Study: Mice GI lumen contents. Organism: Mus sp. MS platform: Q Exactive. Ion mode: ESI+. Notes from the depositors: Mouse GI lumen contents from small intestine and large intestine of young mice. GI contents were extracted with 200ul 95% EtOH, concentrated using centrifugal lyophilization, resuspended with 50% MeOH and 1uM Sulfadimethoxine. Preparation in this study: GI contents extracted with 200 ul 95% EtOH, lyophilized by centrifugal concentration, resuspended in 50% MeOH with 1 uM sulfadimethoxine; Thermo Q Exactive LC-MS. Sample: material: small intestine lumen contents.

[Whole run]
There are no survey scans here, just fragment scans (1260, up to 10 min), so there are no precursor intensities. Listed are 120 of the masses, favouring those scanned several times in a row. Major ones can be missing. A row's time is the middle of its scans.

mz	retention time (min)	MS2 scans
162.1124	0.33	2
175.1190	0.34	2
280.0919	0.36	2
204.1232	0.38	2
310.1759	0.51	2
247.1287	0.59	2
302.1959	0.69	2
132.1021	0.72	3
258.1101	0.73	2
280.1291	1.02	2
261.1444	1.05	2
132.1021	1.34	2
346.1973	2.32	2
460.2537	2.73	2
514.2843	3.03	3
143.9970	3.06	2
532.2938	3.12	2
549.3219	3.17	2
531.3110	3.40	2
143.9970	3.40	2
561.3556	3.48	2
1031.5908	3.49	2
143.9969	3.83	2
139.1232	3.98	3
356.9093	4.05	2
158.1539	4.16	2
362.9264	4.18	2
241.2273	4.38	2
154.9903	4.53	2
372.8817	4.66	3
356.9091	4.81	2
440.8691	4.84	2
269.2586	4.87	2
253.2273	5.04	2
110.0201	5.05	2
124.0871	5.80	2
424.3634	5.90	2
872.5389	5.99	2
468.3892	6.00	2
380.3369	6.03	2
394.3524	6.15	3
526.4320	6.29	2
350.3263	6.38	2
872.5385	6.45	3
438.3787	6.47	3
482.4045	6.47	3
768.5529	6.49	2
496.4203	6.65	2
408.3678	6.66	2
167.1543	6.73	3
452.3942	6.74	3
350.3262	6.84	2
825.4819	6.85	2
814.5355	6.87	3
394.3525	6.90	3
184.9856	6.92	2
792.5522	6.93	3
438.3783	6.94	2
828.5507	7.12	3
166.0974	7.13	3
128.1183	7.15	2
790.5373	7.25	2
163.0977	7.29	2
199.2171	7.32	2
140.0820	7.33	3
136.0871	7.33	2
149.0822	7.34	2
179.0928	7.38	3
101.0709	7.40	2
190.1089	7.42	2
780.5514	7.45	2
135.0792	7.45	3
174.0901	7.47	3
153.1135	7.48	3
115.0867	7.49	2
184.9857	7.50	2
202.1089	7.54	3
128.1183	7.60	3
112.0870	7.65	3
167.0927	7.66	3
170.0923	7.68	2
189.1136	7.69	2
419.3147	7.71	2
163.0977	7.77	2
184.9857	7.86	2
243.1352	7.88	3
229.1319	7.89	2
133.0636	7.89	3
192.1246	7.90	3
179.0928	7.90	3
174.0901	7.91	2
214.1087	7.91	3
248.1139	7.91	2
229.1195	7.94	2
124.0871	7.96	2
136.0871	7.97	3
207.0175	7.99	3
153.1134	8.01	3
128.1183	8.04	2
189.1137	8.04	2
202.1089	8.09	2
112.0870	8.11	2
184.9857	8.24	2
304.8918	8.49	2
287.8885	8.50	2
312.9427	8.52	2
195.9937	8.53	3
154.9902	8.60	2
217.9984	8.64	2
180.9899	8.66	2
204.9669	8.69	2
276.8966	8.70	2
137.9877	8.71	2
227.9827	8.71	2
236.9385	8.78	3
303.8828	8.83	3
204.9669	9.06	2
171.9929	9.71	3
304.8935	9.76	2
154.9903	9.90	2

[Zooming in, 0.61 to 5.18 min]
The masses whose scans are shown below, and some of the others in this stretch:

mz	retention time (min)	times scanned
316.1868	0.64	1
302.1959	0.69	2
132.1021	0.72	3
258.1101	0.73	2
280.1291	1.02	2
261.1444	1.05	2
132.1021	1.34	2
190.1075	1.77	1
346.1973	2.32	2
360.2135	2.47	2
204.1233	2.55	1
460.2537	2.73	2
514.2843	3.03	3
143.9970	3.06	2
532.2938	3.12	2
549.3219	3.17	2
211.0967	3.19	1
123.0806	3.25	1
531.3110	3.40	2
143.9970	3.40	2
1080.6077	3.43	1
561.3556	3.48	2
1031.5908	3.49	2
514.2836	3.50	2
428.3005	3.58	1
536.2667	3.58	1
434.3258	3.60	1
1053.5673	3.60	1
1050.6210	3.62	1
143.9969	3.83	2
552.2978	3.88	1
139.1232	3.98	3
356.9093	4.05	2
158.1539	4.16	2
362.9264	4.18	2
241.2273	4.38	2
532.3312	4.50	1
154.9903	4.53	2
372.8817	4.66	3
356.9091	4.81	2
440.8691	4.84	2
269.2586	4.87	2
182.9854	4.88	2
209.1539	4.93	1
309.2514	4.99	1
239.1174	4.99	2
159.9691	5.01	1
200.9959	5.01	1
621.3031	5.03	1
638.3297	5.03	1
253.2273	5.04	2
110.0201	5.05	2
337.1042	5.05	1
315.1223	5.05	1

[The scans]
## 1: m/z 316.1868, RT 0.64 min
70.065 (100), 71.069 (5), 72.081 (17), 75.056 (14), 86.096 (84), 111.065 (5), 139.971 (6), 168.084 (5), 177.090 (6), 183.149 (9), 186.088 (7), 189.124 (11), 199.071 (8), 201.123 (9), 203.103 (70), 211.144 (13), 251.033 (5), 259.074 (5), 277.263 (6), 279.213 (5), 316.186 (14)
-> [M+H]+ of C14H25N3O5; a weak lead is Leu-Pro-Ser, CC(C)CC(N)C(=O)N1CCCC1C(=O)NC(CO)C(=O)O or something close to it. Likely class: Polypeptides.
Fragment ions:
  70.065 C4H8N+
  72.081 C4H10N+
  75.056 C2H7N2O+
  86.096 C5H12N+
  177.090 C11H13O2+
  183.149 C10H19N2O+
  186.088 C7H12N3O3+
  189.124 C8H17N2O3+
  199.071 C8H11N2O4+
  201.123 C9H17N2O3+
  203.103 C8H15N2O4+
  211.144 C11H19N2O2+
  316.186 C14H26N3O5+ (precursor)

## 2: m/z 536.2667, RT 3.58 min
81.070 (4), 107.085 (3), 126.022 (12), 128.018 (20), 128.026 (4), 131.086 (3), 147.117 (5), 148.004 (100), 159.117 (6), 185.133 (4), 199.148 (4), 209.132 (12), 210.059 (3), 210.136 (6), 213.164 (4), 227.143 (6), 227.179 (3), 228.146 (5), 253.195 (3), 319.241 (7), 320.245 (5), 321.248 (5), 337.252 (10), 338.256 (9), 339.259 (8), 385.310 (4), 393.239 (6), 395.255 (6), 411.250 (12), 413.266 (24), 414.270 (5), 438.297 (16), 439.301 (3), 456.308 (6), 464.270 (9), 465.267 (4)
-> Ion formula C26H43NNaO7S+; adduct and structure open. A better scan would help confirm this.
Fragment ions:
  126.022 C2H8NO3S+
  147.117 C11H15+
  159.117 C12H15+
  185.133 C14H17+
  227.143 C16H19O+
  337.252 C24H33O+
  395.255 C24H36NaO3+
  411.250 C24H36NaO4+
  413.266 C24H38NaO4+
  438.297 C26H41NNaO3+ loss of H2O4S
  456.308 C26H43NNaO4+ loss of SO3
  465.267 C26H41O5S+ loss of H2NNaO2

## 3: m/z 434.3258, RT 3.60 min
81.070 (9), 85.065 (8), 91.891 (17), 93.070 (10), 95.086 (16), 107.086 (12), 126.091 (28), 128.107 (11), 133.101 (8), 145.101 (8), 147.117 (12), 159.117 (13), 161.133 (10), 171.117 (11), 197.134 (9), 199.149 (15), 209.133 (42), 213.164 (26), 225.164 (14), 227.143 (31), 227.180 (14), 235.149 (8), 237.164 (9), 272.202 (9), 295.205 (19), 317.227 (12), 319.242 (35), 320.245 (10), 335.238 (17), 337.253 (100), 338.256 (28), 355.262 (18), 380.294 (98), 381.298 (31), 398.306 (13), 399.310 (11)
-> Tentatively CC(CCC(=O)OCCN)C1CCC2C3C(O)CC4CC(O)CCC4(C)C3CC(O)C12C (C26H45NO5, [M+H-H2O]+). Likely class: Steroids and steroid derivatives.
Fragment ions:
  81.070 C6H9+
  85.065 C5H9O+
  93.070 C7H9+
  95.086 C7H11+
  107.086 C8H11+
  126.091 C7H12NO+
  128.107 C7H14NO+
  133.101 C10H13+
  145.101 C11H13+
  147.117 C11H15+
  159.117 C12H15+
  161.133 C12H17+
  171.117 C13H15+
  199.149 C15H19+
  209.133 C16H17+
  213.164 C16H21+
  225.164 C17H21+
  227.143 C16H19O+
  227.180 C17H23+
  235.149 C18H19+
  237.164 C18H21+
  272.202 C18H26NO+
  317.227 C24H29+
  319.242 C24H31+
  335.238 C24H31O+
  337.253 C24H33O+
  380.294 C26H38NO+ loss of 3 H2O
  398.306 C26H40NO2+ loss of 2 H2O
Chance of each structure for C26H45NO5 [M+H-H2O]+:
  0.68 CC(CCC(=O)OCCN)C1CCC2C3C(O)CC4CC(O)CCC4(C)C3CC(O)C12C
  0.32 not listed

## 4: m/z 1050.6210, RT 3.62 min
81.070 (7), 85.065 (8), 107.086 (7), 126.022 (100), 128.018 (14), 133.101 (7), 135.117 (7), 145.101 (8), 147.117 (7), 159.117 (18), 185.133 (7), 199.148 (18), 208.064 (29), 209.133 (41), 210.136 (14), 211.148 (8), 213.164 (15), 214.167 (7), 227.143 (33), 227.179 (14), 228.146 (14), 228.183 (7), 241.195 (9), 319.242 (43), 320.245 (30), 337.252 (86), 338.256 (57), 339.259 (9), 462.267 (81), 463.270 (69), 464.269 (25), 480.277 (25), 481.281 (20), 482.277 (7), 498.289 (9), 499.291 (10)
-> Fragments with one fitting formula: 159.117 C12H15+, 147.117 C11H15+, 145.101 C11H13+, 135.117 C10H15+, 133.101 C10H13+, 107.086 C8H11+, 85.065 C5H9O+, 81.070 C6H9+.

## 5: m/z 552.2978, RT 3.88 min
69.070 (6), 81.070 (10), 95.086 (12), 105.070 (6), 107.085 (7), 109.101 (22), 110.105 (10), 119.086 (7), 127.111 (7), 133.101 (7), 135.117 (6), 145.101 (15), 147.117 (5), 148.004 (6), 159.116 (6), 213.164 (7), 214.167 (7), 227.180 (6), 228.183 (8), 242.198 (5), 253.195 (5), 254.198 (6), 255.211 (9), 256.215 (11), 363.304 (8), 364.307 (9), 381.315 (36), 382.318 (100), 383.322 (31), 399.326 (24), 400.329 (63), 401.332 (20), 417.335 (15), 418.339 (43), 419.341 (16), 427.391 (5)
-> Tentative composition C27H47NNaO7S+. Another ion of the same compound would help confirm this.

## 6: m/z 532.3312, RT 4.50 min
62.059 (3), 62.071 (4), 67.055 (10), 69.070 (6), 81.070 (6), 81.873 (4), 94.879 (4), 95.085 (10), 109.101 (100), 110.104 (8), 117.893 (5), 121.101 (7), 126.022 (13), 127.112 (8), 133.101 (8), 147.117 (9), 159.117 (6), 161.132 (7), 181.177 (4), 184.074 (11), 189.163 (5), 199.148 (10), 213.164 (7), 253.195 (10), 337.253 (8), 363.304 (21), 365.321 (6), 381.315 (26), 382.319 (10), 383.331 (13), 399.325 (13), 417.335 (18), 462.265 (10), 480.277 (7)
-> Fragments with one fitting formula: 161.132 C12H17+, 159.117 C12H15+, 147.117 C11H15+, 133.101 C10H13+, 127.112 C8H15O+, 121.101 C9H13+, 109.101 C8H13+, 95.085 C7H11+, 81.070 C6H9+, 69.070 C5H9+, 67.055 C5H7+.

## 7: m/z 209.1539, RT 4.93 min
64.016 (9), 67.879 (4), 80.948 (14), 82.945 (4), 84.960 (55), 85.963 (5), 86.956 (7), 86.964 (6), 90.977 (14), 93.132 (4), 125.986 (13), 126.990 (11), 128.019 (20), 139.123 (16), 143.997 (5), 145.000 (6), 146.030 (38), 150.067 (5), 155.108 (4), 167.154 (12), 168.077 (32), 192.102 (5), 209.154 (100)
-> Fragments with one fitting formula: 167.154 C10H19N2+, 139.123 C8H15N2+.

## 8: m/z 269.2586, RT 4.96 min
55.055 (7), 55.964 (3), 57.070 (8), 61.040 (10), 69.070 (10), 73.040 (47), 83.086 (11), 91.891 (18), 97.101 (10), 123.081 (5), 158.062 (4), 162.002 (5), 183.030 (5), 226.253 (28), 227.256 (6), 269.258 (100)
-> Ion C16H33N2O+, likely [M+H]+ of C16H32N2O; structure open.
Fragment ions:
  55.055 C4H7+
  57.070 C4H9+
  69.070 C5H9+
  73.040 C2H5N2O+
  83.086 C6H11+
  97.101 C7H13+
  123.081 C8H11O+
  226.253 C15H32N+ loss of HNCO
  269.258 C16H33N2O+ (precursor)

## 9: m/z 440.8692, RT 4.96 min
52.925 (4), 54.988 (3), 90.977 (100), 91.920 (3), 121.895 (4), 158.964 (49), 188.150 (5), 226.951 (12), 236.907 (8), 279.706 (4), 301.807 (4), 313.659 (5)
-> Likely inorganic or metal-containing ion.

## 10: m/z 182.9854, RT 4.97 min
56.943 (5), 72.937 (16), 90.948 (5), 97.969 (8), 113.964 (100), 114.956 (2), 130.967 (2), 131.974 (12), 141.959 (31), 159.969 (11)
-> Likely inorganic or metal-containing ion.

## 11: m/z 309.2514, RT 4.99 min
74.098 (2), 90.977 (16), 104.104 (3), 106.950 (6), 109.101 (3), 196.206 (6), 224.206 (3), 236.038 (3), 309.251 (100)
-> Tentative composition C16H34N2NaO2+. Another ion of the same compound would help confirm this.

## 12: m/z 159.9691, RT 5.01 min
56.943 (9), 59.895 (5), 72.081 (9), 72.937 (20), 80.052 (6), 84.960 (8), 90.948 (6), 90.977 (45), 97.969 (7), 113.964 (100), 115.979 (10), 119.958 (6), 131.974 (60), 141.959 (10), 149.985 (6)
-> Likely inorganic or metal-containing ion.

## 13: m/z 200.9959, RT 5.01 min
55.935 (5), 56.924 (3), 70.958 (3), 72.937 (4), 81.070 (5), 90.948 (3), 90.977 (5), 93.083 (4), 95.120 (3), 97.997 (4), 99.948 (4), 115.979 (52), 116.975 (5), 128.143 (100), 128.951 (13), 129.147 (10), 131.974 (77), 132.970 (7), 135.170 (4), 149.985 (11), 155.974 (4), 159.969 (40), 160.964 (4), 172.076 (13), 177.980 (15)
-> Likely inorganic or metal-containing ion.

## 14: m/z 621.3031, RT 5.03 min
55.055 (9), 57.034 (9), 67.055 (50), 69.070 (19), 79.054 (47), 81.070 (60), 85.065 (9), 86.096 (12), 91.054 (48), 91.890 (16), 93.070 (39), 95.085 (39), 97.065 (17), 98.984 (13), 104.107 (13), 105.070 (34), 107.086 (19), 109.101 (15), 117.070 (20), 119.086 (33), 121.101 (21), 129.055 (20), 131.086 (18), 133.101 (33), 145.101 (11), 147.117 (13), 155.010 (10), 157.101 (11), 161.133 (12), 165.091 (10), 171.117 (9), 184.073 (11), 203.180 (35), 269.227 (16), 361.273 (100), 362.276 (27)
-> Fragments with one fitting formula: 171.117 C13H15+, 161.133 C12H17+, 157.101 C12H13+, 147.117 C11H15+, 145.101 C11H13+, 133.101 C10H13+, 131.086 C10H11+, 129.055 C6H9O3+, 121.101 C9H13+, 119.086 C9H11+, 117.070 C9H9+, 109.101 C8H13+, 107.086 C8H11+, 105.070 C8H9+, 104.107 C5H14NO+, 97.065 C6H9O+, 95.085 C7H11+, 93.070 C7H9+, 91.054 C7H7+, 86.096 C5H12N+, 85.065 C5H9O+, 81.070 C6H9+, 79.054 C6H7+, 69.070 C5H9+, 67.055 C5H7+, 57.034 C3H5O+, 55.055 C4H7+. Commonly read as 91.054 (benzyl or tropylium), though other structures fit.

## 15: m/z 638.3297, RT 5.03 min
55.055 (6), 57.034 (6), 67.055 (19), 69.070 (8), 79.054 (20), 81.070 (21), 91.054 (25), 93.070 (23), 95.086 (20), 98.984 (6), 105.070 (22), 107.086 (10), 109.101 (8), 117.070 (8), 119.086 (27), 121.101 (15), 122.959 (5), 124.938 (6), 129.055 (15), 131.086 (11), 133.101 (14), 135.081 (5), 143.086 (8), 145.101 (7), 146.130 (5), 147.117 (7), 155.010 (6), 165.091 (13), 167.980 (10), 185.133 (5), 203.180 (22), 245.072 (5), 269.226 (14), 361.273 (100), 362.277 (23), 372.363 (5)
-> Probably LPI 20:4, C29H49O12P, as [M+NH4]+.
Fragment ions:
  55.055 C4H7+
  57.034 C3H5O+
  67.055 C5H7+
  69.070 C5H9+
  79.054 C6H7+
  81.070 C6H9+
  91.054 C7H7+
  93.070 C7H9+
  95.086 C7H11+
  98.984 H4O4P+
  105.070 C8H9+
  107.086 C8H11+
  109.101 C8H13+
  117.070 C9H9+
  119.086 C9H11+
  121.101 C9H13+
  129.055 C6H9O3+
  131.086 C10H11+
  133.101 C10H13+
  135.081 C9H11O+
  143.086 C11H11+
  145.101 C11H13+
  147.117 C11H15+
  155.010 C3H8O5P+
  165.091 C10H13O2+
  185.133 C14H17+
  203.180 C15H23+
  269.226 C20H29+
  361.273 C23H37O3+
  372.363 C26H46N+

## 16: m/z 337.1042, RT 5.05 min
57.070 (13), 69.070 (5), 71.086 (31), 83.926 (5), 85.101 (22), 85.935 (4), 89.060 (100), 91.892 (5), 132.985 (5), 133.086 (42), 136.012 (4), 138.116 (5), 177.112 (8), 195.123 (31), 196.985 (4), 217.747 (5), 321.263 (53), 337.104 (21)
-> Tentatively Diethylene glycol dibenzoate, O=C(OCCOCCOC(=O)c1ccccc1)c1ccccc1 (C18H18O5, [M+Na]+). Another ion of the same compound would help confirm this.
Fragment ions:
  57.070 C4H9+
  69.070 C5H9+
  71.086 C5H11+
  85.101 C6H13+
  337.104 C18H18NaO5+ (precursor)

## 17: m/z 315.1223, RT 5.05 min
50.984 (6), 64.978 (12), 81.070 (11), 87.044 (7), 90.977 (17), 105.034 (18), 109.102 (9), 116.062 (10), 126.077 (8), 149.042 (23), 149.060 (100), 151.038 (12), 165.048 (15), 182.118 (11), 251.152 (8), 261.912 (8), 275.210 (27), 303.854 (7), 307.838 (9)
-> Appears at about the same time as scan 16, and the two masses fit one molecule, C18H18O5, as [M+Na]+ there and [M+H]+ here. So this ion is probably C18H19O5+.
Fragment ions:
  81.070 C6H9+
  87.044 C4H7O2+
  105.034 C7H5O+
  109.102 C8H13+
  149.060 C9H9O2+
Chance of each structure for C18H18O5 [M+H]+:
  0.36 Diethylene glycol dibenzoate, O=C(OCCOCCOC(=O)c1ccccc1)c1ccccc1
  0.64 not listed

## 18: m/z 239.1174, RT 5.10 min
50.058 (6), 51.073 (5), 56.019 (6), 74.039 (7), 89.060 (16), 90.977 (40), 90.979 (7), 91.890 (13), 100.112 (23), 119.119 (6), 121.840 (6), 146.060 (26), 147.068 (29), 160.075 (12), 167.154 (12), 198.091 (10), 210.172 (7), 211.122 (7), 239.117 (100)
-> Tentative composition C15H15N2O+. The call may need more than this one scan.

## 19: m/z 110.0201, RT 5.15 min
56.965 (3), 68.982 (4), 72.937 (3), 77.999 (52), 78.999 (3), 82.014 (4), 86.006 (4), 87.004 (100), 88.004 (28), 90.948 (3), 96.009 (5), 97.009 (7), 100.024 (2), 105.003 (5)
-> Likely inorganic or metal-containing ion.

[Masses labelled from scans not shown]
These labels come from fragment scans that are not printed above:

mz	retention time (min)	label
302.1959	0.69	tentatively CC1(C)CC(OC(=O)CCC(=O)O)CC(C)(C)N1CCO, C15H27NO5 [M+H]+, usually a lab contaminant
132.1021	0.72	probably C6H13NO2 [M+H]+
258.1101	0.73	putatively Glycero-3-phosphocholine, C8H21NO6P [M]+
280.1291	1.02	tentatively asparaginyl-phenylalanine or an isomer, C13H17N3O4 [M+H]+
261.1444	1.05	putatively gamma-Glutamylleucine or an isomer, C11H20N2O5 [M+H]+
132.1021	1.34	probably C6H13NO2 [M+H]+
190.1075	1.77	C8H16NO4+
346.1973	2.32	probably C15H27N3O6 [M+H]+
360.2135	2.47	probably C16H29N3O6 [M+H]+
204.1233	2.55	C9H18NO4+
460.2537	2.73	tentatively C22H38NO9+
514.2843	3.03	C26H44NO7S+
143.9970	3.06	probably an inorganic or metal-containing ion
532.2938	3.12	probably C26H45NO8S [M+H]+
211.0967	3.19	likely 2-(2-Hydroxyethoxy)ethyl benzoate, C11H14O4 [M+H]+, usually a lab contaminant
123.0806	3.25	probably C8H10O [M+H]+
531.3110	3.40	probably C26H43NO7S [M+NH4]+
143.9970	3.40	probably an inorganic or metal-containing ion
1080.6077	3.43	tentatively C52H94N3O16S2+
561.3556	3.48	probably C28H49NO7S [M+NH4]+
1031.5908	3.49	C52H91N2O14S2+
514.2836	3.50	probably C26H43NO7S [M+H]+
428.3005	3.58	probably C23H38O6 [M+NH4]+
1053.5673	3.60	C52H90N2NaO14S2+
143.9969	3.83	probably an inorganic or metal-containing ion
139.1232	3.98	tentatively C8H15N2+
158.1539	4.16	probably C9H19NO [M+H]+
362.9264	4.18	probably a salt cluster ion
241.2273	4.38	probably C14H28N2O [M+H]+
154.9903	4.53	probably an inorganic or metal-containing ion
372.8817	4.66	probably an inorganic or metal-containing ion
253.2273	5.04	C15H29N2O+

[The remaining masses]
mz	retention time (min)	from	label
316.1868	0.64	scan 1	tentatively Leu-Pro-Ser or an isomer, C14H25N3O5 [M+H]+
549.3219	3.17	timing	probably [M+NH4]+ of the molecule that gives 532.2938 (C26H45NO8S)
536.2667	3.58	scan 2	probably C26H43NNaO7S+
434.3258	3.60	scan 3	tentatively CC(CCC(=O)OCCN)C1CCC2C3C(O)CC4CC(O)CCC4(C)C3CC(O)C12C, C26H45NO5 [M+H-H2O]+
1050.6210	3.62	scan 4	unknown
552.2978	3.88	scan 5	tentatively C27H47NNaO7S+
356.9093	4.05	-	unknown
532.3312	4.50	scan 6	unknown
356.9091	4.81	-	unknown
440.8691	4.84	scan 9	probably an inorganic or metal-containing ion
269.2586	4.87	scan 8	probably C16H32N2O [M+H]+
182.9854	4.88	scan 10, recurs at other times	probably an inorganic or metal-containing ion (perhaps background, or a peak's tail)
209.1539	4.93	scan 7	unknown
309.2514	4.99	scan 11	tentatively C16H34N2NaO2+
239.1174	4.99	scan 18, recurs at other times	tentatively C15H15N2O+ (perhaps background, or a peak's tail)
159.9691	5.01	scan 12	probably an inorganic or metal-containing ion
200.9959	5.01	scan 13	probably an inorganic or metal-containing ion
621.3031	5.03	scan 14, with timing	probably [M+H]+ of the molecule that gives 638.3297 (likely LPI 20:4)
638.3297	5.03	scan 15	likely LPI 20:4, C29H49O12P [M+NH4]+
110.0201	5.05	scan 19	probably an inorganic or metal-containing ion
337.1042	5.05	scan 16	tentatively Diethylene glycol dibenzoate, C18H18O5 [M+Na]+, usually a lab contaminant
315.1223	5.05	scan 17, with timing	probably [M+H]+ of the molecule that gives 337.1042 (tentatively Diethylene glycol dibenzoate), usually a lab contaminant

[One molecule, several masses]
- At 3.12 min, 2 masses probably come from one molecule, C26H45NO8S: 532.2938 [M+H]+ and 549.3219 [M+NH4]+.
- At 5.03 min, 2 masses probably come from one molecule, likely LPI 20:4 (C29H49O12P): 638.3297 [M+NH4]+ and 621.3031 [M+H]+.
- At 5.05 min, 2 masses probably come from one molecule, tentatively Diethylene glycol dibenzoate (C18H18O5), usually a lab contaminant: 337.1042 [M+Na]+ and 315.1223 [M+H]+.